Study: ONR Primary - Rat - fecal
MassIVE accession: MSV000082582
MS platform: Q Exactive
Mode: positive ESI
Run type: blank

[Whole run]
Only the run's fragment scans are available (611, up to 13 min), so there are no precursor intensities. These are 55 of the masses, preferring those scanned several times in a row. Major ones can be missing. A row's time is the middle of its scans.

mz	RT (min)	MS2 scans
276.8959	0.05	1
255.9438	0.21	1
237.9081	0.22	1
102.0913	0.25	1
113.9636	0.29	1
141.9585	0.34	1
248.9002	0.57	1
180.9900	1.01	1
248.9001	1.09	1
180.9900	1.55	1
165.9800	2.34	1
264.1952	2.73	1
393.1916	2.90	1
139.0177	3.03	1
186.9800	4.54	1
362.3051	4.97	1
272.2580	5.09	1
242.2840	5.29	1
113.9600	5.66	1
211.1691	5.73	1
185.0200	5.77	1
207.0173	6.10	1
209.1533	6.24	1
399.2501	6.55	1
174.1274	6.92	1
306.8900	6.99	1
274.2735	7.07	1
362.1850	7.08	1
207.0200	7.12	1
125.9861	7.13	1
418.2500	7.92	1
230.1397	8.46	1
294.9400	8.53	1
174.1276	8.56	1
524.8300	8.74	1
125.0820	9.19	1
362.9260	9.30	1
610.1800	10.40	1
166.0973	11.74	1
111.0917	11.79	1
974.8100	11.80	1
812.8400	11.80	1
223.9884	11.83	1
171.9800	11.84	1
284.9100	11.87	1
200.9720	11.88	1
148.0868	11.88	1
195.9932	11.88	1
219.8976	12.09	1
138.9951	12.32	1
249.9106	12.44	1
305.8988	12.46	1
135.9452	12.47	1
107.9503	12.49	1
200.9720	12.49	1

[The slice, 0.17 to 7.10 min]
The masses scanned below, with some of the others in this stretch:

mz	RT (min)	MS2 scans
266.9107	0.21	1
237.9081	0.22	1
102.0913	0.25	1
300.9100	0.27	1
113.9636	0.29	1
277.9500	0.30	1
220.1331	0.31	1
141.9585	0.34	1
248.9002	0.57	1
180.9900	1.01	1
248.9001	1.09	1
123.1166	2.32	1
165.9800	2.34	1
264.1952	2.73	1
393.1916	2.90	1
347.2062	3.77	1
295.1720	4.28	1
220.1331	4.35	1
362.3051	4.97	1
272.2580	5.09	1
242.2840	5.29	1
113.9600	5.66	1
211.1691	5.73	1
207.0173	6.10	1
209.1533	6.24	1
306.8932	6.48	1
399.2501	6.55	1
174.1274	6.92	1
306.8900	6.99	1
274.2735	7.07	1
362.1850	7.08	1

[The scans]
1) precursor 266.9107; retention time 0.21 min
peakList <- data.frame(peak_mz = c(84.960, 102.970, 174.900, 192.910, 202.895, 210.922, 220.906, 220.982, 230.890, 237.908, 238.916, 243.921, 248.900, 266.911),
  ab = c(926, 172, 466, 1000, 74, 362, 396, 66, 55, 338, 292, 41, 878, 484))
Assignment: Ion formula probably C4H5BrNaO7+.
Annotated peaks:
174.900 = C2HBrNaO3+ (loss of C2H4O4)
192.910 = C2H3BrNaO4+ (loss of C2H2O3)
202.895 = C3HBrNaO4+ (loss of CH2O2 + H2O)
210.922 = C2H5BrNaO5+ (loss of C2O2)
220.906 = C3H3BrNaO5+ (loss of CH2O2)
238.916 = C3H5BrNaO6+ (loss of CO)
248.900 = C4H3BrNaO6+ (loss of H2O)
266.911 = C4H5BrNaO7+ precursor

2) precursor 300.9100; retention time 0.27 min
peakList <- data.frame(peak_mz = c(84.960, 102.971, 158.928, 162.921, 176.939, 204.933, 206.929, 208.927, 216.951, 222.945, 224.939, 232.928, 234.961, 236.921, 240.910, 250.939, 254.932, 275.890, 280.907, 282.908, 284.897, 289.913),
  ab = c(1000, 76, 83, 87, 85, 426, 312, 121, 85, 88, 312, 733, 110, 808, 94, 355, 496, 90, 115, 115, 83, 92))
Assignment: Likely inorganic or metal-containing ion.

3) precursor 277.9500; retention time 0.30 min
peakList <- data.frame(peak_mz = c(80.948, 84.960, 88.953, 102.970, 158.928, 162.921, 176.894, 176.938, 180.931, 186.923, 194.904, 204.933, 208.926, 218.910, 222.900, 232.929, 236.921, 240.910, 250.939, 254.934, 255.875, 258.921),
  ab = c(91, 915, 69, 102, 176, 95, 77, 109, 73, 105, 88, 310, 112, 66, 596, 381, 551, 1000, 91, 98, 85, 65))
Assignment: Likely inorganic or metal-containing ion.

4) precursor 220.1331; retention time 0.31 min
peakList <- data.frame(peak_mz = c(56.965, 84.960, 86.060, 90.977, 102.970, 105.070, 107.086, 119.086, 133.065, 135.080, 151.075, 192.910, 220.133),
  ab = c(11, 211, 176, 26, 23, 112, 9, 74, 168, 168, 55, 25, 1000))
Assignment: Ion formula probably C13H18NO2+.
Annotated peaks:
86.060 = C4H8NO+ (loss of C9H10O)
105.070 = C8H9+ (loss of C5H9NO2)
107.086 = C8H11+ (loss of C5H7NO2)
119.086 = C9H11+ (loss of C4H7NO2)
133.065 = C9H9O+ (loss of C4H9NO)
135.080 = C9H11O+ (loss of C4H7NO)
151.075 = C9H11O2+ (loss of C4H7N)
220.133 = C13H18NO2+ precursor

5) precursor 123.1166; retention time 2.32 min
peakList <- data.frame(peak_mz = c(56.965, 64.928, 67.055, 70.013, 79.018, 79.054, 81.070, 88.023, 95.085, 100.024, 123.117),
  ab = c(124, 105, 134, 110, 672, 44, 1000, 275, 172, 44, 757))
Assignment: Ion formula probably C9H15+.
Annotated peaks:
67.055 = C5H7+ (loss of C4H8)
79.054 = C6H7+ (loss of C3H8)
81.070 = C6H9+ (loss of C3H6)
95.085 = C7H11+ (loss of C2H4)
123.117 = C9H15+ precursor

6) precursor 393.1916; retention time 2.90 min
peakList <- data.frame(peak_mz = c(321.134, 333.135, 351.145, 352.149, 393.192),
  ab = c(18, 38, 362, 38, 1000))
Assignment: Neutral losses: C3H6 to 351.145. Ranked ion formulas (unconfirmed): C21H29O7+, score 0.25. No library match.

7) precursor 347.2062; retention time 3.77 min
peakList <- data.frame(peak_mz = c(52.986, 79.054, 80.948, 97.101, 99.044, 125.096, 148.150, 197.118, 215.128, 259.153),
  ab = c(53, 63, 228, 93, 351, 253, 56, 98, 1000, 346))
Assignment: Ion C17H31O7+, likely [M+H]+ of C17H30O7; structure open.
Ranked candidates:
1,4,7,10,13-pentaoxacyclodocosane-14,22-dione, O=C1CCCCCCCC(=O)OCCOCCOCCOCCO1 as [M+H]+ 0.48
bis[2-(2-hydroxyethoxy)ethyl] nonanedioate, O=C(CCCCCCCC(=O)OCCOCCO)OCCOCCO as [M+H-H2O]+ 0.10
other 0.42
Annotated peaks:
79.054 = C6H7+
97.101 = C7H13+
99.044 = C5H7O2+
125.096 = C8H13O+
197.118 = C11H17O3+ (loss of C6H14O4)
215.128 = C11H19O4+ (loss of C6H12O3)
259.153 = C13H23O5+ (loss of C4H8O2)

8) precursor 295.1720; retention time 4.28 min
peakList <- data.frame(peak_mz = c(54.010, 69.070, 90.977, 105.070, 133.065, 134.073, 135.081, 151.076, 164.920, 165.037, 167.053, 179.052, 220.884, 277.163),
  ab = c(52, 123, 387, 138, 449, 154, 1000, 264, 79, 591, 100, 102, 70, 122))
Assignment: Ion formula probably C17H27O2S+.
Annotated peaks:
69.070 = C5H9+
105.070 = C8H9+ (loss of C9H18O2S)
133.065 = C9H9O+ (loss of C8H18OS)
134.073 = C9H10O+•
135.081 = C9H11O+ (loss of C8H16OS)
151.076 = C9H11O2+ (loss of C8H16S)
165.037 = C9H9OS+ (loss of C8H18O)
167.053 = C9H11OS+ (loss of C8H16O)
179.052 = C10H11OS+ (loss of C7H16O)
277.163 = C17H25OS+ (loss of H2O)

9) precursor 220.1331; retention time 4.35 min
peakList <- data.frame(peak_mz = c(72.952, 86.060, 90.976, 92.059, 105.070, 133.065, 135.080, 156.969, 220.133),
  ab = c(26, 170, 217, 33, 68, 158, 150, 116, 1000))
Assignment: Ion formula probably C13H18NO2+.
Annotated peaks:
86.060 = C4H8NO+ (loss of C9H10O)
105.070 = C8H9+ (loss of C5H9NO2)
133.065 = C9H9O+ (loss of C4H9NO)
135.080 = C9H11O+ (loss of C4H7NO)
220.133 = C13H18NO2+ precursor

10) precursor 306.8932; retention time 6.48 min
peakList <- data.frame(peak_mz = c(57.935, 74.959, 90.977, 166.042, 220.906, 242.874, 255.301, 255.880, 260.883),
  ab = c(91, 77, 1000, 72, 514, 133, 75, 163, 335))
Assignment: Likely inorganic or metal-containing ion.

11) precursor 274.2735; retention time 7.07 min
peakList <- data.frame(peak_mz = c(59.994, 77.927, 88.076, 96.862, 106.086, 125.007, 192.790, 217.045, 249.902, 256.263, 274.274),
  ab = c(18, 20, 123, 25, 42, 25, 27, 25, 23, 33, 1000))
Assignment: Tentatively Lauryldiethanolamine, CCCCCCCCCCCCN(CCO)CCO or a related isomer (C16H35NO2, [M+H]+).
Annotated peaks:
88.076 = C4H10NO+ (loss of C12H26O)
106.086 = C4H12NO2+ (loss of C12H24)
256.263 = C16H34NO+ (loss of H2O)
274.274 = C16H36NO2+ precursor

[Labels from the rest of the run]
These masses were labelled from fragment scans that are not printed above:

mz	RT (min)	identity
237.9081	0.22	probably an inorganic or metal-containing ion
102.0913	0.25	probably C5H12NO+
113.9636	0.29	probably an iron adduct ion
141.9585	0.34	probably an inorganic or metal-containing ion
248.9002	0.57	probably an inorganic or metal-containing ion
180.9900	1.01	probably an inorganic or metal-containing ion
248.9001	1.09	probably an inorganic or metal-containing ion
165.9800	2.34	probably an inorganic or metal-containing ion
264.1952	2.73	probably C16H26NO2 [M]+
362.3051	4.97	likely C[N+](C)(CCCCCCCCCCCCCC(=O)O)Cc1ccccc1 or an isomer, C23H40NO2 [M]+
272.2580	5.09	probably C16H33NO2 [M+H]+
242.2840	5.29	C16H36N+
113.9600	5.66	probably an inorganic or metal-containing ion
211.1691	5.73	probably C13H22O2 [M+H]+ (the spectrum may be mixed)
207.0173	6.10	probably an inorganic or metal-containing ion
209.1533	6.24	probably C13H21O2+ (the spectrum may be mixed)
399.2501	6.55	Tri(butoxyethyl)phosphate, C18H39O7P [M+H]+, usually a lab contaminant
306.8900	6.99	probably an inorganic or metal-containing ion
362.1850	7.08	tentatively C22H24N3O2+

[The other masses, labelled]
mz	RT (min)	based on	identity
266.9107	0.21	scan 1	tentatively C4H5BrNaO7+
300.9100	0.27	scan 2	probably an inorganic or metal-containing ion
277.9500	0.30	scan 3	probably an inorganic or metal-containing ion
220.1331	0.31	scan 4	tentatively C13H18NO2+
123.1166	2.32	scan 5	tentatively C9H15+
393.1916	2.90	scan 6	not assigned
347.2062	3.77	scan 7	probably C17H30O7 [M+H]+
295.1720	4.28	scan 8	tentatively C17H27O2S+
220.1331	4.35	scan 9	tentatively C13H18NO2+
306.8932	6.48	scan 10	probably an inorganic or metal-containing ion
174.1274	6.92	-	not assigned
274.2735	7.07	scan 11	tentatively Lauryldiethanolamine or an isomer, C16H35NO2 [M+H]+, usually a lab contaminant